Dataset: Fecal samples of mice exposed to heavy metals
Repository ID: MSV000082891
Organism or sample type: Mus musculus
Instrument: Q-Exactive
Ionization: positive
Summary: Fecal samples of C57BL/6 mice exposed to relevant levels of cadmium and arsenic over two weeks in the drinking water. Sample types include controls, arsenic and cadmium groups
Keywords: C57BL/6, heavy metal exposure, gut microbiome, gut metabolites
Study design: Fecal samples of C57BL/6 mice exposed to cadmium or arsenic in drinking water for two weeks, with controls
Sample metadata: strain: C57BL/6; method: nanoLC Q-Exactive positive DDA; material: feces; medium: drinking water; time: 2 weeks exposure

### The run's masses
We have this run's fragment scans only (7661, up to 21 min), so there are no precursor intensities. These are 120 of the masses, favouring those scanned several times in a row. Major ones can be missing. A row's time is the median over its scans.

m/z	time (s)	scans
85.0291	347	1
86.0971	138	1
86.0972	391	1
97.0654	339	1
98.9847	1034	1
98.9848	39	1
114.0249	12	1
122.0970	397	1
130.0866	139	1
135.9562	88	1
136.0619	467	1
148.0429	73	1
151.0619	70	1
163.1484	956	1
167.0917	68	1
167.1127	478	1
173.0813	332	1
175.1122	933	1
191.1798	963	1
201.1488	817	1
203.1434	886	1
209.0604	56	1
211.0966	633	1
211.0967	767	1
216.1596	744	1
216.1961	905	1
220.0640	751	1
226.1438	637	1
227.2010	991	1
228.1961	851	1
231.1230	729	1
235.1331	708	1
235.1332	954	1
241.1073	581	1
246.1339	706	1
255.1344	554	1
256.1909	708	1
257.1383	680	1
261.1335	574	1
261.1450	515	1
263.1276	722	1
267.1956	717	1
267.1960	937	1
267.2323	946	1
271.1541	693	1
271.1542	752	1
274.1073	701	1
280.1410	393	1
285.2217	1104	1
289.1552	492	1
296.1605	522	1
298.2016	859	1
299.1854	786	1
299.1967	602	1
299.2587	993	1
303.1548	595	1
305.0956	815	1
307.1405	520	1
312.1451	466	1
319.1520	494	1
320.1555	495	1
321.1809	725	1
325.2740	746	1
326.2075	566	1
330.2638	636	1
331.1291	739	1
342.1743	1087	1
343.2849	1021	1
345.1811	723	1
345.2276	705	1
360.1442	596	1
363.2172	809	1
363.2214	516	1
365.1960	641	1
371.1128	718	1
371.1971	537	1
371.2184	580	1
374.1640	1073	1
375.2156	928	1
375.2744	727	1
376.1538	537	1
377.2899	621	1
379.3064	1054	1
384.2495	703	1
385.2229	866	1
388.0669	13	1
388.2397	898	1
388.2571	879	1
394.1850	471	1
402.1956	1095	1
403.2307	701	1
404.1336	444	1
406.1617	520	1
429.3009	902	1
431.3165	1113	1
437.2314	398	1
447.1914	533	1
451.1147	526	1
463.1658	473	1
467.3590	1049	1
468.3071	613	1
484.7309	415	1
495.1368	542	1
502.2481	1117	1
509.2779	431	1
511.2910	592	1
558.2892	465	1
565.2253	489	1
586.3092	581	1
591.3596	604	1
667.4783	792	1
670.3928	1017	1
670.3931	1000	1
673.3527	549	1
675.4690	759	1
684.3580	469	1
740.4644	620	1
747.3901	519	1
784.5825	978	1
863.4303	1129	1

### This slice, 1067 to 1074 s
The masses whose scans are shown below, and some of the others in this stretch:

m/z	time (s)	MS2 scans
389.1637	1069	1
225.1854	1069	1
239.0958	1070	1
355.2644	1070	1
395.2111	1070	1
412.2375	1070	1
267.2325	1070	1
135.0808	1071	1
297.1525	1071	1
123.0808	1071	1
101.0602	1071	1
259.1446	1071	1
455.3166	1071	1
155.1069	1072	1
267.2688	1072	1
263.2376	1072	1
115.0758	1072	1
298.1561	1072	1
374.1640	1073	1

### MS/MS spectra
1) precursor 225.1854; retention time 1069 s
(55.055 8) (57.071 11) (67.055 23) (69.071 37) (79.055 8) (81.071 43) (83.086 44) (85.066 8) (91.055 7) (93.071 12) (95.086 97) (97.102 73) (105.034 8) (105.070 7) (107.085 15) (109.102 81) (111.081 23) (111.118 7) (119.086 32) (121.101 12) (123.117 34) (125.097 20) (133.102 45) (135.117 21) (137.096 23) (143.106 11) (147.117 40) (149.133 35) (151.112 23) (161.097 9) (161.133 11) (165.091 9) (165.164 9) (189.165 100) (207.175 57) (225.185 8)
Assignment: Composition C14H25O2+; not identified further.
Assigned peaks: 225.185 C14H25O2+ precursor | 207.175 C14H23O+ | 189.165 C14H21+ | 165.164 C12H21+ | 161.133 C12H17+ | 151.112 C10H15O+ | 149.133 C11H17+ | 147.117 C11H15+ | 143.106 C8H15O2+ | 137.096 C9H13O+ | 135.117 C10H15+ | 125.097 C8H13O+ | 123.117 C9H15+ | 121.101 C9H13+ | 119.086 C9H11+ | 111.118 C8H15+ | 111.081 C7H11O+ | 109.102 C8H13+ | 107.085 C8H11+ | 105.070 C8H9+ | 97.102 C7H13+ | 95.086 C7H11+ | 93.071 C7H9+ | 91.055 C7H7+ | 85.066 C5H9O+ | 83.086 C6H11+ | 81.071 C6H9+ | 79.055 C6H7+ | 69.071 C5H9+ | 67.055 C5H7+ | 57.071 C4H9+ | 55.055 C4H7+

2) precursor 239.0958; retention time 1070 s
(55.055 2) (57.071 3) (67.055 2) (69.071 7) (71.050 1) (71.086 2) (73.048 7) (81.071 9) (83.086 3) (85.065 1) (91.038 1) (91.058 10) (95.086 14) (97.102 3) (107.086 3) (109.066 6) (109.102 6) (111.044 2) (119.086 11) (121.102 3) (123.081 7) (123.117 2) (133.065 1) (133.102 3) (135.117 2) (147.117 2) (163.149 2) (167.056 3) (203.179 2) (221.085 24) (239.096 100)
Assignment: Likely magnesium adduct ion: MgC11H19O2S+.

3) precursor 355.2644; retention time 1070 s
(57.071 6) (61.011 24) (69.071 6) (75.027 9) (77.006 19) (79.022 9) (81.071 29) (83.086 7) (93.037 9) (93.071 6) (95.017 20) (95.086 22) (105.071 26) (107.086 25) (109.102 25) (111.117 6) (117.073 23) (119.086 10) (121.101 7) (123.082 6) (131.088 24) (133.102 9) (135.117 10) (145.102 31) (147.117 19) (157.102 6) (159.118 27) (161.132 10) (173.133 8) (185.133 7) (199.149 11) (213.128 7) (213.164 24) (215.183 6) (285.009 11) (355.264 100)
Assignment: Composition C24H35O2+; not identified further. Class: Steroids and steroid derivatives.
Assigned peaks: 355.264 C24H35O2+ precursor | 213.164 C16H21+ | 213.128 C15H17O+ | 199.149 C15H19+ | 185.133 C14H17+ | 173.133 C13H17+ | 161.132 C12H17+ | 159.118 C12H15+ | 157.102 C12H13+ | 147.117 C11H15+ | 145.102 C11H13+ | 135.117 C10H15+ | 133.102 C10H13+ | 123.082 C8H11O+ | 121.101 C9H13+ | 119.086 C9H11+ | 111.117 C8H15+ | 109.102 C8H13+ | 107.086 C8H11+ | 105.071 C8H9+ | 95.086 C7H11+ | 93.071 C7H9+ | 83.086 C6H11+ | 81.071 C6H9+ | 69.071 C5H9+ | 57.071 C4H9+
Chance of each structure for C24H38O4 [M+H-2H2O]+: Apocholic acid, CC(CCC(=O)O)C1CCC2=C3CCC4CC(O)CCC4(C)C3CC(O)C21C, p=0.07 | 3a,7k-chenodeoxy-cholic-acid, CC(CCC(=O)O)C1CCC2C3C(=O)CC4CC(O)CCC4(C)C3CCC12C, p=0.04 | other, p=0.89

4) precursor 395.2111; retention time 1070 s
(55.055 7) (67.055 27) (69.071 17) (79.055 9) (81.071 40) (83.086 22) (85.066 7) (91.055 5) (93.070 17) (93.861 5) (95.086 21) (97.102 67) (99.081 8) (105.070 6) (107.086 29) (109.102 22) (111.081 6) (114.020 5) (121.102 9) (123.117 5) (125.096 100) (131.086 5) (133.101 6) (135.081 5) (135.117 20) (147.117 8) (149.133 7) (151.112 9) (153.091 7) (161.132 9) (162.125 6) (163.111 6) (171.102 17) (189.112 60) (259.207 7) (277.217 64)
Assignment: Ion formula probably C18H35O7S+. Another ion of the same compound would help confirm this.
Assigned peaks: 189.112 C9H17O4+ | 171.102 C9H15O3+ | 153.091 C9H13O2+ | 151.112 C10H15O+ | 149.133 C11H17+ | 147.117 C11H15+ | 135.117 C10H15+ | 135.081 C9H11O+ | 133.101 C10H13+ | 131.086 C10H11+ | 125.096 C8H13O+ | 123.117 C9H15+ | 121.102 C9H13+ | 111.081 C7H11O+ | 109.102 C8H13+ | 107.086 C8H11+ | 105.070 C8H9+ | 99.081 C6H11O+ | 97.102 C7H13+ | 95.086 C7H11+ | 93.070 C7H9+ | 91.055 C7H7+ | 85.066 C5H9O+ | 83.086 C6H11+ | 81.071 C6H9+ | 79.055 C6H7+ | 69.071 C5H9+ | 67.055 C5H7+ | 55.055 C4H7+

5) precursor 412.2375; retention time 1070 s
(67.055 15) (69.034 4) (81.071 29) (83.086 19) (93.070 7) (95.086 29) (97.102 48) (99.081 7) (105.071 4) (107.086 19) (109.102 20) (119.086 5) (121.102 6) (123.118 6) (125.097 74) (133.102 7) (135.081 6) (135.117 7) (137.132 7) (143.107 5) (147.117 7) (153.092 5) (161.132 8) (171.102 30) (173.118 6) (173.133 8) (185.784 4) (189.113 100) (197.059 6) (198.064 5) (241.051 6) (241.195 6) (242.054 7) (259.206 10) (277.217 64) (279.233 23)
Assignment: Ion formula probably C18H38NO7S+.
Assigned peaks: 189.113 C9H17O4+ | 173.133 C13H17+ | 173.118 C9H17O3+ | 171.102 C9H15O3+ | 161.132 C12H17+ | 153.092 C9H13O2+ | 147.117 C11H15+ | 143.107 C8H15O2+ | 137.132 C10H17+ | 135.117 C10H15+ | 135.081 C9H11O+ | 133.102 C10H13+ | 125.097 C8H13O+ | 123.118 C9H15+ | 121.102 C9H13+ | 119.086 C9H11+ | 109.102 C8H13+ | 107.086 C8H11+ | 105.071 C8H9+ | 99.081 C6H11O+ | 97.102 C7H13+ | 95.086 C7H11+ | 93.070 C7H9+ | 83.086 C6H11+ | 81.071 C6H9+ | 69.034 C4H5O+ | 67.055 C5H7+

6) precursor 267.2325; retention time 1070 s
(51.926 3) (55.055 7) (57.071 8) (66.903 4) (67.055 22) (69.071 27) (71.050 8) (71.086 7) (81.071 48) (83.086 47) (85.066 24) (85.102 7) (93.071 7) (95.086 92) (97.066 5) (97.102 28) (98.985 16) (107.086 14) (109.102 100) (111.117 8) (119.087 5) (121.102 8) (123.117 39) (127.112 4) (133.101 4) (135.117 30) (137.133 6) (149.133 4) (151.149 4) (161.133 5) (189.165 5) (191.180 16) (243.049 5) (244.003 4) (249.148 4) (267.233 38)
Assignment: Composition C17H31O2+; not identified further.
Assigned peaks: 267.233 C17H31O2+ precursor | 191.180 C14H23+ | 189.165 C14H21+ | 151.149 C11H19+ | 149.133 C11H17+ | 137.133 C10H17+ | 135.117 C10H15+ | 133.101 C10H13+ | 127.112 C8H15O+ | 123.117 C9H15+ | 121.102 C9H13+ | 119.087 C9H11+ | 111.117 C8H15+ | 109.102 C8H13+ | 107.086 C8H11+ | 97.102 C7H13+ | 97.066 C6H9O+ | 95.086 C7H11+ | 93.071 C7H9+ | 85.102 C6H13+ | 85.066 C5H9O+ | 83.086 C6H11+ | 81.071 C6H9+ | 71.086 C5H11+ | 71.050 C4H7O+ | 69.071 C5H9+ | 67.055 C5H7+ | 57.071 C4H9+ | 55.055 C4H7+

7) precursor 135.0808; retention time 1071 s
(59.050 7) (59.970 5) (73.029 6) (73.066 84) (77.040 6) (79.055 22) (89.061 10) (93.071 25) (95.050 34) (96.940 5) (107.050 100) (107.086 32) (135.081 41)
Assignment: Composition C9H11O+; not identified further.
Assigned peaks: 135.081 C9H11O+ precursor | 107.086 C8H11+ | 107.050 C7H7O+ | 95.050 C6H7O+ | 93.071 C7H9+ | 79.055 C6H7+ | 77.040 C6H5+ | 59.050 C3H7O+

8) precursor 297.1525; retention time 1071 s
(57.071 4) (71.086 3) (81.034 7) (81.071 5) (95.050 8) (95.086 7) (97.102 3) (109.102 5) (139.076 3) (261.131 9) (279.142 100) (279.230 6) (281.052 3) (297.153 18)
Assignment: Mass differences fit H2O to 279.142. Formula candidates: C16H25O3S+, score 0.90. If right, neutral C16H24O3S, [M+H]+. Under C16H25O3S+: fragments: 279.142 C16H23O2S+, 261.131 C16H21OS+, 109.102 C8H13+, 95.086 C7H11+, 95.050 C6H7O+, 81.071 C6H9+, 81.034 C5H5O+.

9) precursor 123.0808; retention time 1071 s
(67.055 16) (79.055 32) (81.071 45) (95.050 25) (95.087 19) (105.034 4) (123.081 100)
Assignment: C8H11O+; most likely C8H10O as [M+H]+. No structure assigned.
Assigned peaks: 123.081 C8H11O+ precursor | 95.087 C7H11+ | 95.050 C6H7O+ | 81.071 C6H9+ | 79.055 C6H7+ | 67.055 C5H7+
Chance of each structure for C8H10O [M+H]+: 4-Ethylphenol, CCc1ccc(O)cc1, p=0.07 | 1-Phenylethanol, CC(O)c1ccccc1, p=0.07 | 2-Ethylphenol, CCc1ccccc1O, p=0.04 | 2-Methylbenzyl alcohol, Cc1ccccc1CO, p=0.03 | other, p=0.79

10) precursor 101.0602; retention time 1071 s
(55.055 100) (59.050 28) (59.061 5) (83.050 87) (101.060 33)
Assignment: Composition C5H9O2+; not identified further. Class: Lactones.
Assigned peaks: 101.060 C5H9O2+ precursor | 83.050 C5H7O+ | 59.050 C3H7O+ | 55.055 C4H7+

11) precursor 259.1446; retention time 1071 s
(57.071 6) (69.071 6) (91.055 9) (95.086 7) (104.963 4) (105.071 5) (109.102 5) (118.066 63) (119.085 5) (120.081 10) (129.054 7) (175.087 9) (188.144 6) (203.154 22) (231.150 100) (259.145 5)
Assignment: Composition C15H19N2O2+; not identified further.
Assigned peaks: 259.145 C15H19N2O2+ precursor | 231.150 C14H19N2O+ | 203.154 C13H19N2+ | 188.144 C13H18N+ | 175.087 C10H11N2O+ | 120.081 C8H10N+ | 119.085 C9H11+ | 118.066 C8H8N+ | 109.102 C8H13+ | 105.071 C8H9+ | 95.086 C7H11+ | 91.055 C7H7+ | 69.071 C5H9+ | 57.071 C4H9+
Chance of each structure: cyclo(dehydrophenylalanyl-leucyl), CC(C)CC1NC(=O)C(=Cc2ccccc2)NC1=O as [M+H]+, p=0.15 | 3-benzylidene-6-(2S-but-2-yl)piperazine-2,5-dione, CCC(C)C1NC(=O)C(=Cc2ccccc2)NC1=O as [M+H]+, p=0.05 | CCC(C)C1NC(=O)C(C(O)c2ccccc2)NC1=O as [M+H-H2O]+ (in silico), p=0.03 | other, p=0.77

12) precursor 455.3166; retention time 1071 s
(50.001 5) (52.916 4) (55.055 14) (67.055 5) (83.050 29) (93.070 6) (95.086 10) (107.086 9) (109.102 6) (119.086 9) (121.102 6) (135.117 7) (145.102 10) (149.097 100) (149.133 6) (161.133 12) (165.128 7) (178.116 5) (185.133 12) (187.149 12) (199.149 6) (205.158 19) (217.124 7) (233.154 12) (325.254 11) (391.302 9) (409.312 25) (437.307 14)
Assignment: Composition C29H43O4+; not identified further.
Assigned peaks: 437.307 C29H41O3+ | 409.312 C28H41O2+ | 391.302 C28H39O+ | 325.254 C23H33O+ | 233.154 C15H21O2+ | 217.124 C14H17O2+ | 199.149 C15H19+ | 187.149 C14H19+ | 185.133 C14H17+ | 165.128 C11H17O+ | 161.133 C12H17+ | 149.133 C11H17+ | 149.097 C10H13O+ | 145.102 C11H13+ | 135.117 C10H15+ | 121.102 C9H13+ | 119.086 C9H11+ | 109.102 C8H13+ | 107.086 C8H11+ | 95.086 C7H11+ | 93.070 C7H9+ | 83.050 C5H7O+ | 67.055 C5H7+ | 55.055 C4H7+

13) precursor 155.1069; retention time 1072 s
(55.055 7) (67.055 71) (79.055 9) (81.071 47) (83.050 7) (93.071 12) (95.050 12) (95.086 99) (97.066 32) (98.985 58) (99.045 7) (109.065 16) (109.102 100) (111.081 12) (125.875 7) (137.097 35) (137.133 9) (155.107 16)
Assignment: C9H15O2+; most likely C9H14O2 as [M+H]+. No structure assigned.
Assigned peaks: 155.107 C9H15O2+ precursor | 137.097 C9H13O+ | 111.081 C7H11O+ | 109.102 C8H13+ | 109.065 C7H9O+ | 99.045 C5H7O2+ | 97.066 C6H9O+ | 95.086 C7H11+ | 95.050 C6H7O+ | 93.071 C7H9+ | 83.050 C5H7O+ | 81.071 C6H9+ | 79.055 C6H7+ | 67.055 C5H7+ | 55.055 C4H7+

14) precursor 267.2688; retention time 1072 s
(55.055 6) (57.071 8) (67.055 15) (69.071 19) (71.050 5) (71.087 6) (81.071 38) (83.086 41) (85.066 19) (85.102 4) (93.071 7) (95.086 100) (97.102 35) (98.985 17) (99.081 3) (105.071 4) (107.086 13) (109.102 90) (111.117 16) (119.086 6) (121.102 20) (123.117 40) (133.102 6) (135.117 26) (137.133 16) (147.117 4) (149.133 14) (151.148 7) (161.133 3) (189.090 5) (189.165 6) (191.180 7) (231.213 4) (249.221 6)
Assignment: A weak lead: FOH 18:2, C18H34O, [M+H]+.
Assigned peaks: 151.148 C11H19+ | 137.133 C10H17+ | 135.117 C10H15+ | 123.117 C9H15+ | 121.102 C9H13+ | 111.117 C8H15+ | 109.102 C8H13+ | 107.086 C8H11+ | 97.102 C7H13+ | 95.086 C7H11+ | 93.071 C7H9+ | 85.066 C5H9O+ | 83.086 C6H11+ | 81.071 C6H9+ | 71.087 C5H11+ | 71.050 C4H7O+ | 69.071 C5H9+ | 67.055 C5H7+ | 57.071 C4H9+ | 55.055 C4H7+

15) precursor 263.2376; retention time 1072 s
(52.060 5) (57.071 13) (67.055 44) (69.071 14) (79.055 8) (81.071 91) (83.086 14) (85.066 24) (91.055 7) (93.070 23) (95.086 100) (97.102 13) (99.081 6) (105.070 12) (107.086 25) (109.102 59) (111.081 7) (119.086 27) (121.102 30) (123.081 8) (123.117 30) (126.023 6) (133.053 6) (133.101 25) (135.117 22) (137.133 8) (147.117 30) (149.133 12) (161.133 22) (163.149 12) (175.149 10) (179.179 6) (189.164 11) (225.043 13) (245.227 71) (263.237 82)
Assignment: Composition C18H31O+; not identified further. Class: Fatty Acyls.
Assigned peaks: 263.237 C18H31O+ precursor | 245.227 C18H29+ | 189.164 C14H21+ | 175.149 C13H19+ | 163.149 C12H19+ | 161.133 C12H17+ | 149.133 C11H17+ | 147.117 C11H15+ | 137.133 C10H17+ | 135.117 C10H15+ | 133.101 C10H13+ | 123.117 C9H15+ | 123.081 C8H11O+ | 121.102 C9H13+ | 119.086 C9H11+ | 111.081 C7H11O+ | 109.102 C8H13+ | 107.086 C8H11+ | 105.070 C8H9+ | 99.081 C6H11O+ | 97.102 C7H13+ | 95.086 C7H11+ | 93.070 C7H9+ | 91.055 C7H7+ | 85.066 C5H9O+ | 83.086 C6H11+ | 81.071 C6H9+ | 79.055 C6H7+ | 69.071 C5H9+ | 67.055 C5H7+ | 57.071 C4H9+

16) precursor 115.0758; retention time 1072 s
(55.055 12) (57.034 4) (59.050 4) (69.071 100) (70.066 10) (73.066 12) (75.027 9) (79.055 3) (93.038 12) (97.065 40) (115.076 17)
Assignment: C6H11O2+; most likely C6H10O2 as [M+H]+. No structure assigned.
Assigned peaks: 115.076 C6H11O2+ precursor | 97.065 C6H9O+ | 73.066 C4H9O+ | 69.071 C5H9+ | 59.050 C3H7O+ | 55.055 C4H7+
Chance of each structure for C6H10O2 [M+H]+: hex-4-enoic acid, CC=CCCC(=O)O, p=0.07 | 4-methyl-4-pentenoic acid, C=C(C)CCC(=O)O, p=0.05 | Hexane-2,5-dione, CC(=O)CCC(C)=O, p=0.05 | other, p=0.83

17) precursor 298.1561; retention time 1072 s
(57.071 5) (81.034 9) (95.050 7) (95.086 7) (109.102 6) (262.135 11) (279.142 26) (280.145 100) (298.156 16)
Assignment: Mass differences fit H2O to 280.145, 2 H2O to 262.135. Formula candidates: C17H20N3O2+, score 0.87. If right, neutral C17H19N3O2, [M+H]+. Under C17H20N3O2+: assigned product ions: 280.145 C17H18N3O+, 262.135 C17H16N3+, 109.102 C8H13+, 95.086 C7H11+, 95.050 C6H7O+, 81.034 C5H5O+, 57.071 C4H9+.

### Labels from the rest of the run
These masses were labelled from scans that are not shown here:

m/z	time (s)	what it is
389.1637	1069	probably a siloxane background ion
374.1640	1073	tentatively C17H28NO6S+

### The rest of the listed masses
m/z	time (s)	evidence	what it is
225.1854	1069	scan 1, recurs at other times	C14H25O2+ (perhaps background, or a peak's tail)
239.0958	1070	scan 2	probably a magnesium adduct ion
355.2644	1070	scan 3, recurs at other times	C24H35O2+ (perhaps background, or a peak's tail)
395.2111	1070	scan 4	tentatively C18H35O7S+
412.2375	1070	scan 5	tentatively C18H38NO7S+
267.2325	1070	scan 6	C17H31O2+
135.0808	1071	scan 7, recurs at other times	C9H11O+ (perhaps background, or a peak's tail)
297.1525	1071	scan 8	not assigned
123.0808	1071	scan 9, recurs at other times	probably C8H10O [M+H]+ (perhaps background, or a peak's tail)
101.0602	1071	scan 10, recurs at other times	C5H9O2+ (perhaps background, or a peak's tail)
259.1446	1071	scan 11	C15H19N2O2+
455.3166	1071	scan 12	C29H43O4+
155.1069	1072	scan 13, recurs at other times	probably C9H14O2 [M+H]+ (perhaps background, or a peak's tail)
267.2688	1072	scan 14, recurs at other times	tentatively FOH 18:2, C18H34O [M+H]+ (perhaps background, or a peak's tail)
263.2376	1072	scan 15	C18H31O+
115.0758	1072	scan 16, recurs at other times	probably C6H10O2 [M+H]+ (perhaps background, or a peak's tail)
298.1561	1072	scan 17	not assigned